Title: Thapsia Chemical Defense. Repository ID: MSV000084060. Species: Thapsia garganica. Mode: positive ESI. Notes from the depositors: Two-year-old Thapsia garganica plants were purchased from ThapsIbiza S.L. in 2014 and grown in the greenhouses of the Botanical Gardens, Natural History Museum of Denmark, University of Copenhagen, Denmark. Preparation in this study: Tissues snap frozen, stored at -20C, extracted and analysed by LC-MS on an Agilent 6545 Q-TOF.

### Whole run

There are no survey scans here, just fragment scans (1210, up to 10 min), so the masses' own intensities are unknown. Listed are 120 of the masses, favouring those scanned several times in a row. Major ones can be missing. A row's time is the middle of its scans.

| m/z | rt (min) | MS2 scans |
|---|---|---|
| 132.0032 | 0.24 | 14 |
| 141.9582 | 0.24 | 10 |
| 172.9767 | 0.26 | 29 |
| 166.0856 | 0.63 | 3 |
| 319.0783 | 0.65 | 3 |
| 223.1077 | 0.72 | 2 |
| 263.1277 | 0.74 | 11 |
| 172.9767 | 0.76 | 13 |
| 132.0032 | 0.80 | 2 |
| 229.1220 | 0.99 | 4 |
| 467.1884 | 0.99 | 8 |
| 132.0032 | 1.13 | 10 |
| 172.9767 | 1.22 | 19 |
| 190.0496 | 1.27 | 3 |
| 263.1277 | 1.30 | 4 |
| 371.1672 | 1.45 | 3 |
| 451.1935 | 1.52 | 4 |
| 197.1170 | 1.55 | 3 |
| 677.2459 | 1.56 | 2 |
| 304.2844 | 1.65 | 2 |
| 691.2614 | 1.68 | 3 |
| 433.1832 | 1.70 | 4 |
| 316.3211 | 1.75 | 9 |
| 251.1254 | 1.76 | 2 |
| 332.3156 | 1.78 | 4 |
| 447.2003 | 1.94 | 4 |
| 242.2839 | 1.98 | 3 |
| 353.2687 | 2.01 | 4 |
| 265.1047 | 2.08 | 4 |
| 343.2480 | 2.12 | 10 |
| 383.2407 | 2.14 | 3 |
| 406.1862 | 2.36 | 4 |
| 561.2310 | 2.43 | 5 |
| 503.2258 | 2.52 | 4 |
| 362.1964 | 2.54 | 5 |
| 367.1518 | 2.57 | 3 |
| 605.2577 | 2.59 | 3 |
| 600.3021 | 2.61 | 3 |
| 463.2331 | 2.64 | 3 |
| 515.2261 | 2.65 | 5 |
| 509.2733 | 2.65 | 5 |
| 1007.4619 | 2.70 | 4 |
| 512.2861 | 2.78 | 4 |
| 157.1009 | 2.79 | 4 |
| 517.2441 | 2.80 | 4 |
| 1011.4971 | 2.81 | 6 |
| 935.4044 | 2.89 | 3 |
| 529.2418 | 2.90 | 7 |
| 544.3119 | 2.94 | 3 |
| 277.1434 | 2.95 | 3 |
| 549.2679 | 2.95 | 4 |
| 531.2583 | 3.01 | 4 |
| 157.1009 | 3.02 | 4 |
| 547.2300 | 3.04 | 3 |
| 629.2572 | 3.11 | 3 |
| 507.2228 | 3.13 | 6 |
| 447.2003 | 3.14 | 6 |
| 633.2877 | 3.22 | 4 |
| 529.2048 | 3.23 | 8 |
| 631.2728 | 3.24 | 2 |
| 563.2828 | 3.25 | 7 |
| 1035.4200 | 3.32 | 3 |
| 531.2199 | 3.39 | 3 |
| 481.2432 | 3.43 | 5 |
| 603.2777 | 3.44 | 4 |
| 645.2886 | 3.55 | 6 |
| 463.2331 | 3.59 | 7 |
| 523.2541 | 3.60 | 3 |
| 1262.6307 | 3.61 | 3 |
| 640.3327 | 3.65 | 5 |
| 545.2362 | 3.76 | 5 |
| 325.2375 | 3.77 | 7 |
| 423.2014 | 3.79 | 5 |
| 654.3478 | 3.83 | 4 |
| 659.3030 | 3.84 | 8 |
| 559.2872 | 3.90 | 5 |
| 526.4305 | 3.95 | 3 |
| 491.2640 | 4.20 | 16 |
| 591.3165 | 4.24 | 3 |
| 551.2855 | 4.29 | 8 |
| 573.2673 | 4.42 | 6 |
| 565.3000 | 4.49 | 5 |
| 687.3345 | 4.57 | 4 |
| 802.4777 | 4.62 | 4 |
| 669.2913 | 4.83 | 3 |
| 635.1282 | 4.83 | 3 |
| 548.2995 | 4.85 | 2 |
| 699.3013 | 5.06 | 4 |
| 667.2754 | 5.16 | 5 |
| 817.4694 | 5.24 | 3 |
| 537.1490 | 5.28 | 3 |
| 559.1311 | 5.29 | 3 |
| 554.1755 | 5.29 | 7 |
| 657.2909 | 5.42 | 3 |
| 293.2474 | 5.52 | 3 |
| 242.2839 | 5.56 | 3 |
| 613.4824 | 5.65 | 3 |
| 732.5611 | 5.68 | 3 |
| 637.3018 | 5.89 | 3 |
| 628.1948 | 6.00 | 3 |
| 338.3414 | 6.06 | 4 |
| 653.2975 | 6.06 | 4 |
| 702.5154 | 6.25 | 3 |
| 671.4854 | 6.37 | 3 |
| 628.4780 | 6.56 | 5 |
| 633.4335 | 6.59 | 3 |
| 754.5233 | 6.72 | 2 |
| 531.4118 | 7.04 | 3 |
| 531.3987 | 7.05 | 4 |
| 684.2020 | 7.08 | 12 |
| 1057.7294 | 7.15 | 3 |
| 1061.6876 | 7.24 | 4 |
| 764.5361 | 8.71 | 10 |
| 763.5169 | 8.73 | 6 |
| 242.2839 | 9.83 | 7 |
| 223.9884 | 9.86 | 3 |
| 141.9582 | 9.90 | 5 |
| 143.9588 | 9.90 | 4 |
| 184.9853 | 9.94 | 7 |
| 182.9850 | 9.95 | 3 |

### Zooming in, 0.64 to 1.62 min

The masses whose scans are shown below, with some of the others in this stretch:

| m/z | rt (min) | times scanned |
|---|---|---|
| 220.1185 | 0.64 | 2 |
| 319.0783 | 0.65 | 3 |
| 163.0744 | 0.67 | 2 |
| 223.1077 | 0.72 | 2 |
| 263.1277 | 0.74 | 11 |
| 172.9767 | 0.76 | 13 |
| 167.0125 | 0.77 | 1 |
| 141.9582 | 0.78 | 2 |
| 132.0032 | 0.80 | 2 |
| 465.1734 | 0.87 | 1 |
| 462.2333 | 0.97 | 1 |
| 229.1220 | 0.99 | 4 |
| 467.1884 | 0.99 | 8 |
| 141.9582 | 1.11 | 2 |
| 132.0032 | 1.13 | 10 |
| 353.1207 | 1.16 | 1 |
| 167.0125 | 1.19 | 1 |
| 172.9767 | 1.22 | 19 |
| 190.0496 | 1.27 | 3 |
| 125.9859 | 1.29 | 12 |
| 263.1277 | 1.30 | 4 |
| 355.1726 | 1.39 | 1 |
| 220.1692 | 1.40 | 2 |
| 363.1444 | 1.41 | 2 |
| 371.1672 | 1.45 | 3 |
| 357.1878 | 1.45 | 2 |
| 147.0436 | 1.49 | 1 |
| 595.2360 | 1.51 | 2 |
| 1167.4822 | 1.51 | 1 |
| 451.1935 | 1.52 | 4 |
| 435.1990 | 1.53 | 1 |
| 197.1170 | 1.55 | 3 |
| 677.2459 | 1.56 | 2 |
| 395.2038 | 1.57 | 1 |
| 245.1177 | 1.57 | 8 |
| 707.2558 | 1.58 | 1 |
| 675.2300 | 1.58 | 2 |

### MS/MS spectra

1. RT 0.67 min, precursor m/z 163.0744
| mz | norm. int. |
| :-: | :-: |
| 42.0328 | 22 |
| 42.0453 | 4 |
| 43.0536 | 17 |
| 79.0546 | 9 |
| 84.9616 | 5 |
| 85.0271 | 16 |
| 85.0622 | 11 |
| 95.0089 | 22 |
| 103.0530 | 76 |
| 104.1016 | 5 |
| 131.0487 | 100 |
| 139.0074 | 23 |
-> C10H11O2+; most likely C10H10O2 as [M+H]+. No structure assigned.
Peak formulas, by exact mass: m/z 131.0487 C9H7O+ | m/z 103.0530 C8H7+ | m/z 85.0271 C4H5O2+ | m/z 79.0546 C6H7+ | m/z 43.0536 C3H7+
Structure candidates for C10H10O2 [M+H]+, most likely first: 0.17 2-Methoxy-4-allylidene-2,5-cyclohexadiene-1-one, C=CC=C1C=CC(=O)C(OC)=C1 | 0.10 Methylcinnamate, COC(=O)C=Cc1ccccc1 | 0.73 none of these

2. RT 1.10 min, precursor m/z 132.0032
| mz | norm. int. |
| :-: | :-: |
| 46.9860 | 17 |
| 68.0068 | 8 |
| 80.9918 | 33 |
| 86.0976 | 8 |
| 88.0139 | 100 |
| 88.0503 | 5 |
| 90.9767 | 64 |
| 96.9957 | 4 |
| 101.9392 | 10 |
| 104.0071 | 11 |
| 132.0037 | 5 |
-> Reads as salt cluster ion (C3H4NO2Na2+). A better scan would help confirm this.

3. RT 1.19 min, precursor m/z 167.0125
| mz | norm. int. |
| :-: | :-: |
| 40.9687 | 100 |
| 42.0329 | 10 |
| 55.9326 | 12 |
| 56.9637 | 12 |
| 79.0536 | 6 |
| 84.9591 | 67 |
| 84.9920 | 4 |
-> Reads as inorganic or metal-containing ion.

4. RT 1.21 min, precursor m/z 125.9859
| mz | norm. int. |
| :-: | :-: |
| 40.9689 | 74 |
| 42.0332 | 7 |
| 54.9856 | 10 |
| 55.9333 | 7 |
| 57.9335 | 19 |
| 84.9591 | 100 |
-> Reads as inorganic or metal-containing ion. A better scan would help confirm this.

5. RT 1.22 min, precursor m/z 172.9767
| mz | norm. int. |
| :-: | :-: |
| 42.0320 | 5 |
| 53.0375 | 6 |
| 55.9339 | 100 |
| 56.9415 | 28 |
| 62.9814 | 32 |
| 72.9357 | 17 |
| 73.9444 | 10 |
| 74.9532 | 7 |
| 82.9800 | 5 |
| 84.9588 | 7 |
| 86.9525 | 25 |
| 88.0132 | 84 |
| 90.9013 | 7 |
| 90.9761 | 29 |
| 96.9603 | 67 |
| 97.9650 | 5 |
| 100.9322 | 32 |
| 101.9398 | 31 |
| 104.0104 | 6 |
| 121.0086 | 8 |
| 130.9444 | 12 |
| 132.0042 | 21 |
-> Reads as inorganic or metal-containing ion.

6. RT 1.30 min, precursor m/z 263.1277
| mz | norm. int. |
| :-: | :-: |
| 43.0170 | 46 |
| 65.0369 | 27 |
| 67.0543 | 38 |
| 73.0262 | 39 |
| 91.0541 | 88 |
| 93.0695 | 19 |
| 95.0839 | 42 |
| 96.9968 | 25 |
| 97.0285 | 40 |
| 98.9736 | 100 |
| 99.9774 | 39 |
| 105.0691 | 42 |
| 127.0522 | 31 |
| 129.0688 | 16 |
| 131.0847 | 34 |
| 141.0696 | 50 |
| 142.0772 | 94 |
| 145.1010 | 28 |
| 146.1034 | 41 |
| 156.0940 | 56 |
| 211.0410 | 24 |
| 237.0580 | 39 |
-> C15H19O4+; most likely C15H18O4 as [M+H]+. No structure assigned.
Peak formulas, by exact mass: m/z 156.0940 C12H12+• | m/z 145.1010 C11H13+ | m/z 142.0772 C11H10+• | m/z 141.0696 C11H9+ | m/z 131.0847 C10H11+ | m/z 129.0688 C10H9+ | m/z 105.0691 C8H9+ | m/z 97.0285 C5H5O2+ | m/z 93.0695 C7H9+ | m/z 91.0541 C7H7+ | m/z 67.0543 C5H7+ | m/z 43.0170 C2H3O+

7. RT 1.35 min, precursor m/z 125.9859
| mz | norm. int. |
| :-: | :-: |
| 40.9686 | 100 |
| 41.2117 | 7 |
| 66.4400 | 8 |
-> Reads as inorganic or metal-containing ion. A better scan would help confirm this.

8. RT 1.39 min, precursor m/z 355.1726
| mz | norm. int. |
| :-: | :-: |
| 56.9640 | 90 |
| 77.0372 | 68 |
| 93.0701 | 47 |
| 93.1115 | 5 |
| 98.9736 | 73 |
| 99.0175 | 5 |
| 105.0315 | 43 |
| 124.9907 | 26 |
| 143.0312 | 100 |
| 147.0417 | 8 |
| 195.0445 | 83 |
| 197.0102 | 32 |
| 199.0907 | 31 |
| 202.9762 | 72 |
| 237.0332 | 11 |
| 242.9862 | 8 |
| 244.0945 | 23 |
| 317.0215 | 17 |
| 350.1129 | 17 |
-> Composition C16H28NaO7+; not identified further. A better scan would help confirm this. Some main peaks are unassigned, so the spectrum may be mixed.

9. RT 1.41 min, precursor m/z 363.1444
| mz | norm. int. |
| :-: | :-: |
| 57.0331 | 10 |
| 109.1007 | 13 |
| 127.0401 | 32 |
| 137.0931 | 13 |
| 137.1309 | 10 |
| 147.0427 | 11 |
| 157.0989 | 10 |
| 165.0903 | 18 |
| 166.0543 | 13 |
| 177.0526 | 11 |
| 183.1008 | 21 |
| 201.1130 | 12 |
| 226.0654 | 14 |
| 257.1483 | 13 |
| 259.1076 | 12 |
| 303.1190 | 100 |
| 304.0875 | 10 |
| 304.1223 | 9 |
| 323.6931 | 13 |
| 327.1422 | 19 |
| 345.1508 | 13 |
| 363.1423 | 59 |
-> Best ion formula, uncertain: C19H23O7+. Some main peaks are unassigned, so the spectrum may be mixed.

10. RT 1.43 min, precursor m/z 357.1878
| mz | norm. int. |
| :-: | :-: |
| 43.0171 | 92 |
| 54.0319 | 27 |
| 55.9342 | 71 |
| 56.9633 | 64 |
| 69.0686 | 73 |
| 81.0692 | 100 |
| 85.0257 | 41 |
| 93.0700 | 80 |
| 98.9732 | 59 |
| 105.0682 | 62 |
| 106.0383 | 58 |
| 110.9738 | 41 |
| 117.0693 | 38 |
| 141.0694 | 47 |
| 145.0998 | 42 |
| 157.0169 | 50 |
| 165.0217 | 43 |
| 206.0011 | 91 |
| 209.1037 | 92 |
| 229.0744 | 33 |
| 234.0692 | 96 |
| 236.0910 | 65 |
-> Small ions: 141.0694 C11H9+, 117.0693 C9H9+, 93.0700 C7H9+, 81.0692 C6H9+, 69.0686 C5H9+, 43.0171 C2H3O+. No formula scored well. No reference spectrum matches.

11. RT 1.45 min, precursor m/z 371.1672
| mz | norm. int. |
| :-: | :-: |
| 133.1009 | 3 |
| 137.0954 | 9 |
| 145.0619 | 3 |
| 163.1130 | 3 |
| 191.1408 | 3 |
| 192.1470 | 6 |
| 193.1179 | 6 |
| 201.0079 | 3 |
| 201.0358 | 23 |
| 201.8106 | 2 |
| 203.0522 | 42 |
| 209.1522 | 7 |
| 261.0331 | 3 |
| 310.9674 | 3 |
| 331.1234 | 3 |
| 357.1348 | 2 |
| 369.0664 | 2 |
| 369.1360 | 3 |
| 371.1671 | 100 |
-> Best ion formula, uncertain: C16H28NaO8+.
Peak formulas, by exact mass: m/z 371.1671 C16H28NaO8+ precursor | m/z 203.0522 C6H12NaO6+ | m/z 201.0358 C6H10NaO6+ | m/z 193.1179 C10H18NaO2+ | m/z 191.1408 C11H20NaO+ | m/z 145.0619 C8H10NaO+ | m/z 137.0954 C9H13O+ | m/z 133.1009 C10H13+

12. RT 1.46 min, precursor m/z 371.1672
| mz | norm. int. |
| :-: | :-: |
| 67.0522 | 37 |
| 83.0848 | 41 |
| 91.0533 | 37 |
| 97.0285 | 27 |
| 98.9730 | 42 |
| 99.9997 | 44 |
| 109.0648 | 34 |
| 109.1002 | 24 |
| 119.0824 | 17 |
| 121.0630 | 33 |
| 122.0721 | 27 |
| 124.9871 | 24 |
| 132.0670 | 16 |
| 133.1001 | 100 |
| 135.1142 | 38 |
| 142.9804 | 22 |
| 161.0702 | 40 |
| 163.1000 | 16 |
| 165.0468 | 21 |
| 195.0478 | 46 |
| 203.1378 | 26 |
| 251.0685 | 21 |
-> Best ion formula, uncertain: C16H28NaO8+. A better scan would help confirm this.
Peak formulas, by exact mass: m/z 133.1001 C10H13+ | m/z 122.0721 C8H10O+• | m/z 121.0630 C6H10NaO+ | m/z 109.1002 C8H13+ | m/z 109.0648 C7H9O+ | m/z 97.0285 C5H5O2+ | m/z 91.0533 C7H7+ | m/z 83.0848 C6H11+

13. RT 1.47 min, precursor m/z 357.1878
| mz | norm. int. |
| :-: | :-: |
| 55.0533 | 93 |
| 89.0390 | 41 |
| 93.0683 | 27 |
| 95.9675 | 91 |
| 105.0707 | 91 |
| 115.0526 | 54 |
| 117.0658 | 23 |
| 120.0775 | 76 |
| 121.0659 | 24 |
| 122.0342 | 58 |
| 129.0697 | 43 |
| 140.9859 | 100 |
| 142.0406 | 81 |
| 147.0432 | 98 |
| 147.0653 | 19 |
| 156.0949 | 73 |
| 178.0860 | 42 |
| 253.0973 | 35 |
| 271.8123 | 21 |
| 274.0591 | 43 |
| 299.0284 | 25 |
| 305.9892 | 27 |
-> Small ions: 129.0697 C10H9+, 105.0707 C8H9+, 89.0390 C7H5+, 55.0533 C4H7+. No formula scored well. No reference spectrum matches.

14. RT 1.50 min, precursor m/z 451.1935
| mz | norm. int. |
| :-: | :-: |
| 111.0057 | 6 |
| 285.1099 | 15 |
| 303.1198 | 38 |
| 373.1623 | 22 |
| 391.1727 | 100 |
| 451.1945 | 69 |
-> Best ion formula, uncertain: C21H32NaO9+. A better scan would help confirm this.
Peak formulas, by exact mass: m/z 451.1945 C21H32NaO9+ precursor | m/z 391.1727 C19H28NaO7+ | m/z 303.1198 C15H20NaO5+ | m/z 285.1099 C15H18NaO4+ | m/z 111.0057 C3H4NaO3+

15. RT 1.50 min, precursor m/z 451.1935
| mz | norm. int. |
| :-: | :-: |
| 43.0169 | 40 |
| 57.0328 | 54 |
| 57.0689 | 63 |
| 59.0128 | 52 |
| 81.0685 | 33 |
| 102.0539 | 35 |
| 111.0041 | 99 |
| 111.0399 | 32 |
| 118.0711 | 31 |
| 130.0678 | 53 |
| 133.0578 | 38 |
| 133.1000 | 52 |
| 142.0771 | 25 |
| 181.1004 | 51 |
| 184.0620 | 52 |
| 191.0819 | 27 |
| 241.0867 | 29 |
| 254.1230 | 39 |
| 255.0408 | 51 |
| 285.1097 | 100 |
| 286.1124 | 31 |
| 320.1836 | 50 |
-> Best ion formula, uncertain: C21H32NaO9+. A better scan would help confirm this.
Peak formulas, by exact mass: m/z 285.1097 C15H18NaO4+ | m/z 241.0867 C15H13O3+ | m/z 181.1004 C14H13+ | m/z 142.0771 C11H10+• | m/z 133.1000 C10H13+ | m/z 111.0041 C3H4NaO3+ | m/z 81.0685 C6H9+ | m/z 59.0128 C2H3O2+ | m/z 57.0689 C4H9+ | m/z 57.0328 C3H5O+ | m/z 43.0169 C2H3O+

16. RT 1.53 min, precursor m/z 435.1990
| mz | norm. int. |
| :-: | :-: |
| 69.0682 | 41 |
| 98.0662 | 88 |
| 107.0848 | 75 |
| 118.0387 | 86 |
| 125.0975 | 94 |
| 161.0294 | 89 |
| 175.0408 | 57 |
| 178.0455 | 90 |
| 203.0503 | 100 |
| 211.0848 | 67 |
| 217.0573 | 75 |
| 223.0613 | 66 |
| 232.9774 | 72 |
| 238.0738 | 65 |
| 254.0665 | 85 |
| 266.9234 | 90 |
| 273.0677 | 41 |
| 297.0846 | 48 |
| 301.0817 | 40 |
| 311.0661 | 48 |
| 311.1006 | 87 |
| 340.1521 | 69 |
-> Best ion formula, uncertain: C21H32NaO8+. A better scan would help confirm this. Some main peaks are unassigned, so the spectrum may be mixed.

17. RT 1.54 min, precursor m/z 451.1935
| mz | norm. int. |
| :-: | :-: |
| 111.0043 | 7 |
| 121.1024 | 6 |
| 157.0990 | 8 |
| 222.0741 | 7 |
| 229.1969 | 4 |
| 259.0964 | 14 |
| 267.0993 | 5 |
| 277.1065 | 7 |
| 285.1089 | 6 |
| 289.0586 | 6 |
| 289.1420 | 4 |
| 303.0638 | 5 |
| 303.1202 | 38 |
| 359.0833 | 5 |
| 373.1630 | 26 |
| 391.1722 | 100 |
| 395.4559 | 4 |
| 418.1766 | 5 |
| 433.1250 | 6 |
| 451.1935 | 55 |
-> Best ion formula, uncertain: C21H32NaO9+. A better scan would help confirm this.
Peak formulas, by exact mass: m/z 451.1935 C21H32NaO9+ precursor | m/z 391.1722 C19H28NaO7+ | m/z 303.1202 C15H20NaO5+ | m/z 285.1089 C15H18NaO4+ | m/z 277.1065 C15H17O5+ | m/z 111.0043 C3H4NaO3+

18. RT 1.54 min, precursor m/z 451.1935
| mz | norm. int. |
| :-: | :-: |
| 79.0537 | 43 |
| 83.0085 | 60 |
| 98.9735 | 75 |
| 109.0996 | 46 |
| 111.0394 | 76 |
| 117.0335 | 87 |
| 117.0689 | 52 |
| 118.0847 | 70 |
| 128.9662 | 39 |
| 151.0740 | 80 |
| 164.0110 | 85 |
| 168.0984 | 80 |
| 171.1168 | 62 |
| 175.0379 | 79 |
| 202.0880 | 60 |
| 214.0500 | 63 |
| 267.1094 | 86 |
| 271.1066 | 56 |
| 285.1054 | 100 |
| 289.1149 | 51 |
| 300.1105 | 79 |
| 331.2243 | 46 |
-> Best ion formula, uncertain: C21H32NaO9+. A better scan would help confirm this.

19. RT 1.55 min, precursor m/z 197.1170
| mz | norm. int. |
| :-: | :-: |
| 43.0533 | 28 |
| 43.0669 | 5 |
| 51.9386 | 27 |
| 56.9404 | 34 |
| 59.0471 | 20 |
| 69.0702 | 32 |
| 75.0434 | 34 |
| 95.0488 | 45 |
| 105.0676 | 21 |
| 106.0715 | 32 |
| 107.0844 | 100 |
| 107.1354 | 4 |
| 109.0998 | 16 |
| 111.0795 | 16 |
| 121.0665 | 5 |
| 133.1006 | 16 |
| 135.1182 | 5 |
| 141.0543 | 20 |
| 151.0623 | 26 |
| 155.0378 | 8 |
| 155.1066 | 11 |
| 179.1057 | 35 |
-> C11H17O3+; most likely C11H16O3 as [M+H]+. No structure assigned.
Peak formulas, by exact mass: m/z 179.1057 C11H15O2+ | m/z 155.1066 C9H15O2+ | m/z 141.0543 C7H9O3+ | m/z 133.1006 C10H13+ | m/z 111.0795 C7H11O+ | m/z 109.0998 C8H13+ | m/z 107.0844 C8H11+ | m/z 95.0488 C6H7O+ | m/z 75.0434 C3H7O2+ | m/z 69.0702 C5H9+ | m/z 43.0533 C3H7+
Structure candidates for C11H16O3 [M+H]+, most likely first: 0.13 Loliolide, CC1(C)CC(O)CC2(C)OC(=O)C=C12 | 0.03 2,4,6,6-tetramethyl-7,7a-dihydro-1,3-benzodioxol-5-one, CC1=C2OC(C)OC2CC(C)(C)C1=O | 0.84 none of these

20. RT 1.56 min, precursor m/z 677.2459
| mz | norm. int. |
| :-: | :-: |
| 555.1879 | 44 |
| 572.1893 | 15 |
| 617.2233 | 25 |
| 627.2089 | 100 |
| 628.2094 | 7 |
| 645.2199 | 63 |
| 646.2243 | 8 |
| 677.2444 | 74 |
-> Neutral losses: CH4O to 645.2199, C2H4O2 to 617.2233. No formula scored well. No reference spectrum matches.

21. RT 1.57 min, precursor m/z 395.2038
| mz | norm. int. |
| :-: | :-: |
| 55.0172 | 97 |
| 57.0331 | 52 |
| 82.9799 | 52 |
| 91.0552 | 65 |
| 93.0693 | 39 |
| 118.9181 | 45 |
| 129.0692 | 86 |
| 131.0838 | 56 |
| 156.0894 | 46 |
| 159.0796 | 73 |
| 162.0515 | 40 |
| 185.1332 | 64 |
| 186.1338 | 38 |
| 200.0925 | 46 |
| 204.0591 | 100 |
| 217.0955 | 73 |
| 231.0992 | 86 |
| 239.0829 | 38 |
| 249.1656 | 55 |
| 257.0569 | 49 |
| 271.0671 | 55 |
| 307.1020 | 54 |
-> Best ion formula, uncertain: C19H32NaO7+. Another ion of the same compound would help confirm this.
Peak formulas, by exact mass: m/z 231.0992 C12H16NaO3+ | m/z 185.1332 C14H17+ | m/z 159.0796 C11H11O+ | m/z 129.0692 C10H9+ | m/z 93.0693 C7H9+ | m/z 57.0331 C3H5O+ | m/z 55.0172 C3H3O+

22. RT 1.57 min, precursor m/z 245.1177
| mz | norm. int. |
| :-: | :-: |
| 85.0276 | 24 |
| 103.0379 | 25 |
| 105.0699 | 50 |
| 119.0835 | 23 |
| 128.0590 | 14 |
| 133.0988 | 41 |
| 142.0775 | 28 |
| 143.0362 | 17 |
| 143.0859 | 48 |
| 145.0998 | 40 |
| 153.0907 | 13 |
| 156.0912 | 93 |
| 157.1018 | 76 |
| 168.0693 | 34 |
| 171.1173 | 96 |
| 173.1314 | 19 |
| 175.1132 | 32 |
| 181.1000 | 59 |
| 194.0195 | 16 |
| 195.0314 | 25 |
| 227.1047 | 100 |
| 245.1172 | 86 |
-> C15H17O3+; most likely C15H16O3 as [M+H]+. No structure assigned.
Peak formulas, by exact mass: m/z 245.1172 C15H17O3+ precursor | m/z 227.1047 C15H15O2+ | m/z 181.1000 C14H13+ | m/z 173.1314 C13H17+ | m/z 171.1173 C13H15+ | m/z 157.1018 C12H13+ | m/z 153.0907 C9H13O2+ | m/z 145.0998 C11H13+ | m/z 143.0859 C11H11+ | m/z 142.0775 C11H10+• | m/z 105.0699 C8H9+ | m/z 103.0379 C4H7O3+ | m/z 85.0276 C4H5O2+

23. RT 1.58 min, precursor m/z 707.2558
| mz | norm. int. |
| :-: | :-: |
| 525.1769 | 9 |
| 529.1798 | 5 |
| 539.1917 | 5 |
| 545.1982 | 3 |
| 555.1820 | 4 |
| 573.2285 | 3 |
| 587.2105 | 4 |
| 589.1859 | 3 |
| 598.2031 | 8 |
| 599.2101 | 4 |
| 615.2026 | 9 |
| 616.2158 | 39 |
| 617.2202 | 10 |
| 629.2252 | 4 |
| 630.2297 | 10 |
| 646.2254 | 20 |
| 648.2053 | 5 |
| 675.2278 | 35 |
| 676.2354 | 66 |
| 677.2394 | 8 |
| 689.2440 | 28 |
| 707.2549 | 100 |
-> Neutral losses: H2O to 689.2440, CH4O to 675.2278. Formula candidates: C34H43O16+, score 0.84; C35H39N4O12+, score 0.09. Top candidate: [M+H]+ of C34H42O16. If C34H43O16+: fragments: 689.2440 C34H41O15+, 675.2278 C33H39O15+, 629.2252 C32H37O13+, 615.2026 C31H35O13+, 599.2101 C31H35O12+, 589.1859 C29H33O13+, 587.2105 C30H35O12+, 573.2285 C30H37O11+, 555.1820 C29H31O11+, 545.1982 C28H33O11+. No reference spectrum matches.

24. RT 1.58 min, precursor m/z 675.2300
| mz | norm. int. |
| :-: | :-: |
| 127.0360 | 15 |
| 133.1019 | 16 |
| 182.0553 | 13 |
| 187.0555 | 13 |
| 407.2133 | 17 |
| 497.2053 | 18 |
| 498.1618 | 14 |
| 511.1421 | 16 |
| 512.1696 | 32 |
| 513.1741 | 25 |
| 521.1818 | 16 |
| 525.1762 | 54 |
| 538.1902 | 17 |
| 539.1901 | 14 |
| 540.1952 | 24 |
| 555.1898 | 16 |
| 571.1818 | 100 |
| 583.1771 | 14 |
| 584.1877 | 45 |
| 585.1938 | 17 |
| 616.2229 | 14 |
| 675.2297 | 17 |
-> Neutral losses: C6H10O5 to 513.1741. Small ions: 133.1019 C10H13+. No formula scored well. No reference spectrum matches.

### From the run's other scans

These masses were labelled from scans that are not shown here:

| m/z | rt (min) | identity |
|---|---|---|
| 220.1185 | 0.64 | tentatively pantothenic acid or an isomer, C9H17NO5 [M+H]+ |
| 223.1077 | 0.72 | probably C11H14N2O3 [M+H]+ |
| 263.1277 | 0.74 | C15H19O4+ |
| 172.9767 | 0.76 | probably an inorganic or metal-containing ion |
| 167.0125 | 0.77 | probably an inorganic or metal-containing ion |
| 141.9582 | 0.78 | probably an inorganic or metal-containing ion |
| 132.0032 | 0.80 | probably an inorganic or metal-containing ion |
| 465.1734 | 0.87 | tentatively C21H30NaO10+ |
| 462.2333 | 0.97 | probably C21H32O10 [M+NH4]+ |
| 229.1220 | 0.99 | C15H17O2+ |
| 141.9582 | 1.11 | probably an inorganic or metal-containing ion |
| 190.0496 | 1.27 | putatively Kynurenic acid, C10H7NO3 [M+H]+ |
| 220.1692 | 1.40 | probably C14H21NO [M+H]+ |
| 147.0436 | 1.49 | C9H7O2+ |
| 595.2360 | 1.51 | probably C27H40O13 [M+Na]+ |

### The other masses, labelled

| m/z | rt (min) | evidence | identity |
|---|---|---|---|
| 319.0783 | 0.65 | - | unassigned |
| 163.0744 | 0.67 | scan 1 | probably C10H10O2 [M+H]+ |
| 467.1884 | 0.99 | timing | probably [M+Na]+ of the molecule that gives 462.2333 (C21H32O10) |
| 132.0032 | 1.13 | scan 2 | probably a salt cluster ion |
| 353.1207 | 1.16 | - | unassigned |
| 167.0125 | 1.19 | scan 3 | probably an inorganic or metal-containing ion |
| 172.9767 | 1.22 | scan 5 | probably an inorganic or metal-containing ion |
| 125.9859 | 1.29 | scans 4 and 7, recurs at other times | probably an inorganic or metal-containing ion (perhaps background, or a peak's tail) |
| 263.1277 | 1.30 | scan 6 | probably C15H18O4 [M+H]+ |
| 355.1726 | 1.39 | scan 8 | probably C16H28NaO7+ (the spectrum may be mixed) |
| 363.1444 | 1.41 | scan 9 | tentatively C19H23O7+ (the spectrum may be mixed) |
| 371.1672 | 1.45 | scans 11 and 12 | tentatively C16H28NaO8+ |
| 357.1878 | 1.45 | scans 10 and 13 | unassigned |
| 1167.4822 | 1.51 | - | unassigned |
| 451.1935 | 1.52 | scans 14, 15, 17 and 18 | tentatively C21H32NaO9+ |
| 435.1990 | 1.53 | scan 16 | tentatively C21H32NaO8+ (the spectrum may be mixed) |
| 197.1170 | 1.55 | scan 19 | probably C11H16O3 [M+H]+ |
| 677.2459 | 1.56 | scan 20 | unassigned |
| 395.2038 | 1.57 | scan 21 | tentatively C19H32NaO7+ |
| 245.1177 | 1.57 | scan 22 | probably C15H16O3 [M+H]+ |
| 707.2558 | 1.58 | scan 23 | unassigned |
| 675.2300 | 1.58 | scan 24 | unassigned |

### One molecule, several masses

- At 0.97 min, 2 masses probably come from one molecule, C21H32O10: 462.2333 [M+NH4]+ and 467.1884 [M+Na]+.